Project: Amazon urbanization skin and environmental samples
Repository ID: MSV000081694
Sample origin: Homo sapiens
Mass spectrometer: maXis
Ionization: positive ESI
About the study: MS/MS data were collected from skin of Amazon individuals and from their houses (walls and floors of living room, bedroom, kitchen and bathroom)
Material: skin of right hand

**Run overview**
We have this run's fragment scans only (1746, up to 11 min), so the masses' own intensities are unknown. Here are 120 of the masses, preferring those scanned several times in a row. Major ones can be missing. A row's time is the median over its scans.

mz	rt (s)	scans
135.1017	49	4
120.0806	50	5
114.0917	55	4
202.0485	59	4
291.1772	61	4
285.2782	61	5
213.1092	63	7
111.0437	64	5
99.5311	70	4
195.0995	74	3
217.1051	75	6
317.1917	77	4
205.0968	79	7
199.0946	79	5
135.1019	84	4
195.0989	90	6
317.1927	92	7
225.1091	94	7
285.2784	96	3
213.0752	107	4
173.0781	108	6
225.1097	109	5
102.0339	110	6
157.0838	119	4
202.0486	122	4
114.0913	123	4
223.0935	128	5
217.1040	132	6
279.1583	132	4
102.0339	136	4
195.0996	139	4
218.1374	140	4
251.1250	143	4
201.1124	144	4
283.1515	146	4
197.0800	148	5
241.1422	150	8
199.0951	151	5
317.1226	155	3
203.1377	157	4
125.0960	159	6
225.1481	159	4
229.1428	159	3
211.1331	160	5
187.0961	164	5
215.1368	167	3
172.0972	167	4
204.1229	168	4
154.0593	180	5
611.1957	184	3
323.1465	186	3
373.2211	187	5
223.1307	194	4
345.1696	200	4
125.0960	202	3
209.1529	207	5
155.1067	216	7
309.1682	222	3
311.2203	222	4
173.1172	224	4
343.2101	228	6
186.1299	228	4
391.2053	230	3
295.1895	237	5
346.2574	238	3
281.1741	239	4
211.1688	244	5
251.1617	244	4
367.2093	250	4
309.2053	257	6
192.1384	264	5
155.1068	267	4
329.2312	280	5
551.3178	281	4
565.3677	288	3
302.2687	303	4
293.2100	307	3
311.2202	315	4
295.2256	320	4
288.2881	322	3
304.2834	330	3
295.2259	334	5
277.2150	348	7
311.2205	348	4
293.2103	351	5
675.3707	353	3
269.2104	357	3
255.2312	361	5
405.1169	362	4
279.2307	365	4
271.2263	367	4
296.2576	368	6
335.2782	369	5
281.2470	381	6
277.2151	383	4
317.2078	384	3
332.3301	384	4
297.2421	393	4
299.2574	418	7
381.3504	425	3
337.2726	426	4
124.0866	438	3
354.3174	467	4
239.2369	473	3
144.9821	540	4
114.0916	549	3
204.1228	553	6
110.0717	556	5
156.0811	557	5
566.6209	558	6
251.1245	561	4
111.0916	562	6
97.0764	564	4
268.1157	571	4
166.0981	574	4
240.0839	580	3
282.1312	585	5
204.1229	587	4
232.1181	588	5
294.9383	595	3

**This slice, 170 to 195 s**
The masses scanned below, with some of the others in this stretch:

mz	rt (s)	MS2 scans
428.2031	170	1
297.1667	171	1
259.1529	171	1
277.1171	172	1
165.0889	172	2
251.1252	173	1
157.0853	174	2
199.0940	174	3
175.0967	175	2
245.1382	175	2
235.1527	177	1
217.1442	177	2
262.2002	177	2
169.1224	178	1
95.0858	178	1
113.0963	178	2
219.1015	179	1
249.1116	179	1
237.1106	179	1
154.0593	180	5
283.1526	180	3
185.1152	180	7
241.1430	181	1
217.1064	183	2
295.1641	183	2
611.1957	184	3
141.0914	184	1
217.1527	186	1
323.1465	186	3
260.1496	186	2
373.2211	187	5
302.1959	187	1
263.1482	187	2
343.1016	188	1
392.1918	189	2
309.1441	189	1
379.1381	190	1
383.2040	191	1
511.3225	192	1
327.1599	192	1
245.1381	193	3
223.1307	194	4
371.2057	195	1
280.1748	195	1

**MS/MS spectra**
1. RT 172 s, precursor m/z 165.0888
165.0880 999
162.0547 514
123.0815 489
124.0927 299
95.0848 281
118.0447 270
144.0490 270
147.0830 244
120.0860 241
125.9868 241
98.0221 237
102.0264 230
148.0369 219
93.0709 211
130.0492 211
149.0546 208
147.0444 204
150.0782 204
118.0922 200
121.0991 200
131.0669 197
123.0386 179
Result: The ion is C8H14NaO2+. This ion alone may not settle the call. Much of the strong signal is not assigned to this ion.

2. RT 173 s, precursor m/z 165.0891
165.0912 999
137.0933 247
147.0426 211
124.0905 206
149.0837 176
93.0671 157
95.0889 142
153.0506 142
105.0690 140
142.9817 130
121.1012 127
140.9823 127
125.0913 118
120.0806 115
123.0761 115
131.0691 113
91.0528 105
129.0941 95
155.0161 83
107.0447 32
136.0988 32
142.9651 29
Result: Neutral losses: CO to 137.0933, C2H4O2 to 105.0690. Low-mass fragments fit 121.1012 C9H13+, 120.0806 C8H10N+. Possible markers: 120.0806 (phenylalanine immonium).

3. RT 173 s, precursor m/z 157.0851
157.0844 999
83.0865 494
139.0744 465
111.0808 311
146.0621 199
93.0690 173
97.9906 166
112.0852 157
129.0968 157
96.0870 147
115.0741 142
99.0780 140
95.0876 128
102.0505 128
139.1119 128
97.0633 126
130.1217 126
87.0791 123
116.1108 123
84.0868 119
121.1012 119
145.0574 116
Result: Neutral losses: H2O to 139.0744, C2H2O to 115.0741, C2H4O2 to 97.0633, CH2O2 + H2O to 93.0690. Low-mass fragments fit 83.0865 C6H11+.

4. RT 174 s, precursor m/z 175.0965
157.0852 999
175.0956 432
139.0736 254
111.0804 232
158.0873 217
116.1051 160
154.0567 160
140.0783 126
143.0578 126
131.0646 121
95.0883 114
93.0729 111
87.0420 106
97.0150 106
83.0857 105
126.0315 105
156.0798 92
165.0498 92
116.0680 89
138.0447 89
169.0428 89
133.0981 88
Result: C8H15O4+; most likely C8H14O4 as [M+H]+. No structure assigned.

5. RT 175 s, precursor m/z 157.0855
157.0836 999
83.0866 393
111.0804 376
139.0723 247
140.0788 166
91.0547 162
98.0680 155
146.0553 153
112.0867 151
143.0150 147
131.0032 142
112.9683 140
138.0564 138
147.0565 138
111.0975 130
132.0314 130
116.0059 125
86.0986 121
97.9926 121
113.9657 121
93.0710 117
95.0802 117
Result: Neutral losses: CH2O2 to 111.0804. Low-mass fragments fit 93.0710 C7H9+, 91.0547 C7H7+, 83.0866 C6H11+. Possible markers: 91.0547 (benzyl or tropylium).

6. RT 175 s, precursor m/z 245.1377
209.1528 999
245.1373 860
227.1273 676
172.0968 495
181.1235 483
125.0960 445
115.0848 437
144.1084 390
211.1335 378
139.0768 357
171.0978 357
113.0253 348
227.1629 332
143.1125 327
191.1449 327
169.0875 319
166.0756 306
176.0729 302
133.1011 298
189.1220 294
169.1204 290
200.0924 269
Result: Neutral losses: H2O to 227.1273. Low-mass fragments fit 133.1011 C10H13+.

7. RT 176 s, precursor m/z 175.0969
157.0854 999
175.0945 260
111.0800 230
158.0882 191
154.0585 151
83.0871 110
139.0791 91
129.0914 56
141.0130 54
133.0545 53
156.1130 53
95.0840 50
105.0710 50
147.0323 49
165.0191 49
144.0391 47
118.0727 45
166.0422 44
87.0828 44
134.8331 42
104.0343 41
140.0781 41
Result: C8H15O4+; most likely C8H14O4 as [M+H]+. No structure assigned. This scan alone may not settle the call.
Peaks: 111.0800 C7H11O+ | 129.0914 C7H13O2+ | 157.0854 C8H13O3+ | 175.0945 C8H15O4+ precursor

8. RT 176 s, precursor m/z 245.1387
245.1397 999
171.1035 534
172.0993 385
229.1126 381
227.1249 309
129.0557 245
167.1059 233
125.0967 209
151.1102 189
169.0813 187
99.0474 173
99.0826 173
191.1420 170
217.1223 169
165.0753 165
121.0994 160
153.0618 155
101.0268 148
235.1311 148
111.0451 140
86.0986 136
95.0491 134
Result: Tentative composition C12H21O5+. This ion alone may not settle the call. Much of the strong signal is not assigned to this ion.

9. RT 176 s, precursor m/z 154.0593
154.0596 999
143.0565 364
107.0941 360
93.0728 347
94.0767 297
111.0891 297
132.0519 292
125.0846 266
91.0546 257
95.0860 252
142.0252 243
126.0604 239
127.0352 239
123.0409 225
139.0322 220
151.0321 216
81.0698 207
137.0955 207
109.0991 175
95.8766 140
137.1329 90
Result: Not annotated.

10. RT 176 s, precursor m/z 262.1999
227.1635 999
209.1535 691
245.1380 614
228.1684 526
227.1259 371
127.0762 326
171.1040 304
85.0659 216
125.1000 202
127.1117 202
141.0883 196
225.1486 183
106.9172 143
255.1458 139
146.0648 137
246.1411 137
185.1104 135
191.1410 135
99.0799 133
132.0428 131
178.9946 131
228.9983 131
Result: Neutral losses: H2O + NH3 to 227.1635.

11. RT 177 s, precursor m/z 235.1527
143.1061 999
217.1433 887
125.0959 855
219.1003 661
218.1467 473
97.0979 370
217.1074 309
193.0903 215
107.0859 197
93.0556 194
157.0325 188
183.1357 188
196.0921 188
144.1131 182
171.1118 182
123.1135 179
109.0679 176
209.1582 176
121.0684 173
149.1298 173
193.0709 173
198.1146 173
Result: Candidate ion formulas, none certain: C11H23O5+ 0.70. The first would be C11H22O5 as [M+H]+. Under C11H23O5+: fragment formulas: 217.1433 C11H21O4+, 143.1061 C8H15O2+, 125.0959 C8H13O+, 107.0859 C8H11+, 93.0556 C3H9O3+.

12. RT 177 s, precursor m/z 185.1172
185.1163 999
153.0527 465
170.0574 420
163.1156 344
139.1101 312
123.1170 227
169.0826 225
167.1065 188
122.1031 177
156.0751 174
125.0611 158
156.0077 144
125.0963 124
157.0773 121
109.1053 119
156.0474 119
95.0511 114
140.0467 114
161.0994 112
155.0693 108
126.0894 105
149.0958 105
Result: C10H17O3+; most likely C10H16O3 as [M+H]+. No structure assigned.

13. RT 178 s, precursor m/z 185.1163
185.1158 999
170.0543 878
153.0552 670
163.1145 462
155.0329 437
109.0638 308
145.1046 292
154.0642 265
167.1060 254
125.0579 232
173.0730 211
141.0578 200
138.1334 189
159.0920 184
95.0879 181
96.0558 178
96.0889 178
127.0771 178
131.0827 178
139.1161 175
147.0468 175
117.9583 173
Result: Tentative composition C10H17O3+. This scan alone may not settle the call. Much of the strong signal is not assigned to this ion.

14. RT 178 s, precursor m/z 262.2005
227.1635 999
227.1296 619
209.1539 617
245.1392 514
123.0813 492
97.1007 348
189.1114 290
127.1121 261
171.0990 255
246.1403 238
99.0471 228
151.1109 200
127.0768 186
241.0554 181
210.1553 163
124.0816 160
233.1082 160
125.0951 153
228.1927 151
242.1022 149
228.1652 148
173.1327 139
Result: Tentative composition C13H28NO4+. Much of the strong signal is not assigned to this ion.

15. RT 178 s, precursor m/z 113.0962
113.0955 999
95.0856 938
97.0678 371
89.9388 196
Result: C7H13O+; most likely C7H12O as [M+H]+. No structure assigned.
Peaks: 95.0856 C7H11+ | 113.0955 C7H13O+ precursor
Possible structures for C7H12O [M+H]+ (probability): 2-methylcyclohexanone, CC1CCCCC1=O (0.25) | 5-Methyl-5-hexen-2-one, C=C(C)CCC(C)=O (0.07) | none of these (0.68)

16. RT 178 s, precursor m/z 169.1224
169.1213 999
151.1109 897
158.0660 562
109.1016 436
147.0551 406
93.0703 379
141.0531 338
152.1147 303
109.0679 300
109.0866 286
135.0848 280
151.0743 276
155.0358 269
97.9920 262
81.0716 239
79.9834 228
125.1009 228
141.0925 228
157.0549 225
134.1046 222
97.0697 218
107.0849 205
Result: The ion is C10H17O2+. Much of the strong signal is not assigned to this ion.

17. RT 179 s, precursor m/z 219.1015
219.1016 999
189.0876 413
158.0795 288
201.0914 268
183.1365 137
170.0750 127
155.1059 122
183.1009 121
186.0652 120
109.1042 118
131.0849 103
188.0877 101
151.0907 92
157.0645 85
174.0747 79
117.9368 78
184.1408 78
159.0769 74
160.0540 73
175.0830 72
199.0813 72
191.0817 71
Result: Tentative composition C13H15O3+.

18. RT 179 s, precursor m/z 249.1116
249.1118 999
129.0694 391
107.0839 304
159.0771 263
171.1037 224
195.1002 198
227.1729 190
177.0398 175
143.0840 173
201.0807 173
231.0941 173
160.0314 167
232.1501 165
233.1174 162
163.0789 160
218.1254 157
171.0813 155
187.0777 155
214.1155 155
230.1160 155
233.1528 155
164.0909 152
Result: Tentative composition C14H17O4+. Much of the strong signal is not assigned to this ion.

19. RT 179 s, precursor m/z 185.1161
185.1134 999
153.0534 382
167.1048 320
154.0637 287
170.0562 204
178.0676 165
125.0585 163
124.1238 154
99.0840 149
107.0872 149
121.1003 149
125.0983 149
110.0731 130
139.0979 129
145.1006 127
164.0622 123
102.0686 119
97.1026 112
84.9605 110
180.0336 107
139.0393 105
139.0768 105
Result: Neutral losses: H2O to 167.1048, CH2O2 + H2O to 121.1003.

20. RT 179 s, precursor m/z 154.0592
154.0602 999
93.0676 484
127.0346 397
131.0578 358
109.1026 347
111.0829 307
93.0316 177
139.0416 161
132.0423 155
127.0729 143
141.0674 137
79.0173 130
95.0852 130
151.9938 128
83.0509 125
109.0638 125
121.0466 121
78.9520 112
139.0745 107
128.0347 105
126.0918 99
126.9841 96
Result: Low-mass fragments fit 79.0173 C5H3O+.

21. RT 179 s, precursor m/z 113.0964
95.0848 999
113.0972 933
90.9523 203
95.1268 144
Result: C7H13O+; most likely C7H12O as [M+H]+. No structure assigned.
Peaks: 95.0848 C7H11+ | 113.0972 C7H13O+ precursor
Possible structures for C7H12O [M+H]+ (probability): 2-methylcyclohexanone, CC1CCCCC1=O (0.30) | 5-Methyl-5-hexen-2-one, C=C(C)CCC(C)=O (0.06) | none of these (0.64)

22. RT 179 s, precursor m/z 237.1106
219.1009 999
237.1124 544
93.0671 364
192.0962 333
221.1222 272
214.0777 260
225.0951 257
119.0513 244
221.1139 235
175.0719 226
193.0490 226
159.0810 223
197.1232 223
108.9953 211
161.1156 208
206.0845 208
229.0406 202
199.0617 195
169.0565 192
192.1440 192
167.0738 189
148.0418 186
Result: Tentative composition C13H17O4+. This spectrum alone may not be enough to confirm it. Much of the strong signal is not assigned to this ion.

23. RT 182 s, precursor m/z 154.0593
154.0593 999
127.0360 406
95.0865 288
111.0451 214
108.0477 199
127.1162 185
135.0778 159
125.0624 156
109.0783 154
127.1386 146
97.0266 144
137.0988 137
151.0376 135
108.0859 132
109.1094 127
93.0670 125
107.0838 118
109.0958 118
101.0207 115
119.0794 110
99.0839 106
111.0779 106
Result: No confident match or formula.

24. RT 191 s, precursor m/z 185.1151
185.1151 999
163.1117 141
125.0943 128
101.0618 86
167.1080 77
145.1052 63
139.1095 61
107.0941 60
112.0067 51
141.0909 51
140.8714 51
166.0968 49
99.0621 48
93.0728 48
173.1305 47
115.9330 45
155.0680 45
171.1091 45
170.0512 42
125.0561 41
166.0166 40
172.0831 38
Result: The ion is C8H18NaO3+. This ion alone may not settle the call.

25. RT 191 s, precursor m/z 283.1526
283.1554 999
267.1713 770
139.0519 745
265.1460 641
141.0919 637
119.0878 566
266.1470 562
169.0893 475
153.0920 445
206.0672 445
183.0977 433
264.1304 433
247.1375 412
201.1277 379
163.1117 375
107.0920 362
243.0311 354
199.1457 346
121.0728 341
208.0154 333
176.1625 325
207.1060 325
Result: Tentative composition C15H23O5+. This spectrum alone may not be enough to confirm it. Much of the strong signal is not assigned to this ion.

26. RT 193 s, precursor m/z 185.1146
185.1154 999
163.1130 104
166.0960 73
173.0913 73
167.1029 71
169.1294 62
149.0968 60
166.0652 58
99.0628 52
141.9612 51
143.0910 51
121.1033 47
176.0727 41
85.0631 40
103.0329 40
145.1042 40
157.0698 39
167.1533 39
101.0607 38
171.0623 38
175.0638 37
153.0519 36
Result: The ion is C8H18NaO3+. This ion alone may not settle the call.

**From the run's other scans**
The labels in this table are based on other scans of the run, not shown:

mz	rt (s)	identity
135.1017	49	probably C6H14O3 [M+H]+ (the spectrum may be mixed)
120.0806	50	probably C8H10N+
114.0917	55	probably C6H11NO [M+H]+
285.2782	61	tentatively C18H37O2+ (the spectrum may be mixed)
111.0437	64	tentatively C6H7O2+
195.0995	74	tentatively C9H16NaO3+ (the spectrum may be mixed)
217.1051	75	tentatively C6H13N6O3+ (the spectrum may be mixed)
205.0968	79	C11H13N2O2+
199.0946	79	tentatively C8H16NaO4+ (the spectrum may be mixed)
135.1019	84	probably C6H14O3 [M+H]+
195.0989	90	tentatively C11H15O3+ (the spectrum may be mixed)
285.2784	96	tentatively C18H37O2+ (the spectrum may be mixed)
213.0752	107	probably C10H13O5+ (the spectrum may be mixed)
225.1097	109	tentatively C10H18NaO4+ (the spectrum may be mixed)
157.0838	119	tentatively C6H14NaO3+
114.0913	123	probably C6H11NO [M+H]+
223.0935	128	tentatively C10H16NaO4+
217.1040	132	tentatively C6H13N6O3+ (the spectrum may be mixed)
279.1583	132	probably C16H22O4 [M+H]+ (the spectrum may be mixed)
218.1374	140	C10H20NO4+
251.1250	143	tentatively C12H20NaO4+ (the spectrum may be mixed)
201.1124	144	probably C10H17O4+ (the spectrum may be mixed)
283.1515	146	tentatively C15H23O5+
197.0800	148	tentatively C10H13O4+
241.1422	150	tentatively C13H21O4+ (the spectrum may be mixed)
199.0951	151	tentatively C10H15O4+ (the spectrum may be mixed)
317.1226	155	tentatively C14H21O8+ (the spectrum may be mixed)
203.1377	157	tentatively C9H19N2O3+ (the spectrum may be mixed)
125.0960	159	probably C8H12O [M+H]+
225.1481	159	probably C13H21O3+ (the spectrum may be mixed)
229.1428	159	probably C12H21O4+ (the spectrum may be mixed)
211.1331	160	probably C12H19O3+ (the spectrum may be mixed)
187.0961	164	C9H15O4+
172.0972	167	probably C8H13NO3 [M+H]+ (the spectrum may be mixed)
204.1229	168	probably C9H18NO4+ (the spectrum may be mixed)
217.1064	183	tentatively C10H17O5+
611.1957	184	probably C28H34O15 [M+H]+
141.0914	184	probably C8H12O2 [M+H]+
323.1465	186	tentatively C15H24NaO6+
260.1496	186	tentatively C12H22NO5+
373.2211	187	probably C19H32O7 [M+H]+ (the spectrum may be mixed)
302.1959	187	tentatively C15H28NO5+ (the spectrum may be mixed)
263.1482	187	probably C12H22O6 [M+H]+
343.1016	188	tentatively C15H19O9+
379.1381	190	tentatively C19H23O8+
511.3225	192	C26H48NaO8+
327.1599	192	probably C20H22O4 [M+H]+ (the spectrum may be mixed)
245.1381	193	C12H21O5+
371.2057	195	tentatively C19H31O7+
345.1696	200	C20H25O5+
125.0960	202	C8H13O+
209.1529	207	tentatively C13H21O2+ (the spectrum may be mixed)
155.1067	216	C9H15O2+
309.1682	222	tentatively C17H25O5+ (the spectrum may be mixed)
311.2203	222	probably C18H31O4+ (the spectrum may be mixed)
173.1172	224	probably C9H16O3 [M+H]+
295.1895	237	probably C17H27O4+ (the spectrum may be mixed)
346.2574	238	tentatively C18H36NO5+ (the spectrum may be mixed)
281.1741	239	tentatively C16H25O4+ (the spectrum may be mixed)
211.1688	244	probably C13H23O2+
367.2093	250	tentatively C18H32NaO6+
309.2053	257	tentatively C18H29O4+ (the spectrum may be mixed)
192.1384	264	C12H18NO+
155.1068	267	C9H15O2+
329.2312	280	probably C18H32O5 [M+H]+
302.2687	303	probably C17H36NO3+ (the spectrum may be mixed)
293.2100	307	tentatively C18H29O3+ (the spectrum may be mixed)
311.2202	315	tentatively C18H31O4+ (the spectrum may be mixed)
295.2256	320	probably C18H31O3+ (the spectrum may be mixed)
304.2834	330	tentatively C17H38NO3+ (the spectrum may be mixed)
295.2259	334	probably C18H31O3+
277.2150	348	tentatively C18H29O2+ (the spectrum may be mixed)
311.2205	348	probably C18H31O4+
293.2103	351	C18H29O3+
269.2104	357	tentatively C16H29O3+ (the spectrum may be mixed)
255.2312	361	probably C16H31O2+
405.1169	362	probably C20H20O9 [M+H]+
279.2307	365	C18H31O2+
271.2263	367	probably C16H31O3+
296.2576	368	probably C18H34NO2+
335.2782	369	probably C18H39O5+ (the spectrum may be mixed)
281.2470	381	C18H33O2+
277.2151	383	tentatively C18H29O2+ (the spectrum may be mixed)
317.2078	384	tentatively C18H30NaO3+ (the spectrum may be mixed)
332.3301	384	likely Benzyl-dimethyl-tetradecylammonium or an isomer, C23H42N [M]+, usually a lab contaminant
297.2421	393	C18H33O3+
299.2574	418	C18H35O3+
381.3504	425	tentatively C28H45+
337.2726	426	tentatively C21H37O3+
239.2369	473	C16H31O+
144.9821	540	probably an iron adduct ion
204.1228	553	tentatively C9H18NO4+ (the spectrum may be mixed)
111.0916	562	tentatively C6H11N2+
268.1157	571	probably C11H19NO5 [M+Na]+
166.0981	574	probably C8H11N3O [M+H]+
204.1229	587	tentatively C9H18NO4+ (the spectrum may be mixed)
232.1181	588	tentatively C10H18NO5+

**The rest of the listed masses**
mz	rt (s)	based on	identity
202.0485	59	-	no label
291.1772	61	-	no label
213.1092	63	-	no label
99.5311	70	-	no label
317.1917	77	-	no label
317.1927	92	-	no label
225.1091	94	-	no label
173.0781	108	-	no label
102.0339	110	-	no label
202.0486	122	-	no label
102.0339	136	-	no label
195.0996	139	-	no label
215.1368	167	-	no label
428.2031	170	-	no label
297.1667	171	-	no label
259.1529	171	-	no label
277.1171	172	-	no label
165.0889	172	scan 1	probably C8H14NaO2+ (the spectrum may be mixed)
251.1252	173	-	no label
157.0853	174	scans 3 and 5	no label
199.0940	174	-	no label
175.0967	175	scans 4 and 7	probably C8H14O4 [M+H]+
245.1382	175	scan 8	tentatively C12H21O5+ (the spectrum may be mixed)
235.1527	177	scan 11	no label
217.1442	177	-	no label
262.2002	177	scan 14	tentatively C13H28NO4+ (the spectrum may be mixed)
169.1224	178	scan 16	probably C10H17O2+ (the spectrum may be mixed)
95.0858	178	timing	probably [M+H-H2O]+ of the molecule that gives 113.0963 (C7H12O)
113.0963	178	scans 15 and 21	probably C7H12O [M+H]+
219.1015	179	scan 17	tentatively C13H15O3+
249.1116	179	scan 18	tentatively C14H17O4+ (the spectrum may be mixed)
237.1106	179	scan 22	tentatively C13H17O4+ (the spectrum may be mixed)
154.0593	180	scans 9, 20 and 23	no label
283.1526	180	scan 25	tentatively C15H23O5+ (the spectrum may be mixed)
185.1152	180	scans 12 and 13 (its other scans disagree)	probably C10H16O3 [M+H]+
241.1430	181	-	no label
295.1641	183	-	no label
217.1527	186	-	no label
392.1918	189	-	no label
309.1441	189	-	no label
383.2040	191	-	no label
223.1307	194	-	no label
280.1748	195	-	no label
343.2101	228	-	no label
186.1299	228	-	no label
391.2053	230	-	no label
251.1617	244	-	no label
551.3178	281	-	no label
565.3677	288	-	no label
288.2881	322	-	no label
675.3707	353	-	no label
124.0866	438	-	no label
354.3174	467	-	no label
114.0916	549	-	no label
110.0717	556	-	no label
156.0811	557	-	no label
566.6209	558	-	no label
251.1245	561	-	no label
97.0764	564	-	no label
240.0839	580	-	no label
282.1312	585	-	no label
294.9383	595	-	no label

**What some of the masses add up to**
- At 178 s, 2 masses probably come from one molecule, C7H12O: 113.0963 [M+H]+ and 95.0858 [M+H-H2O]+.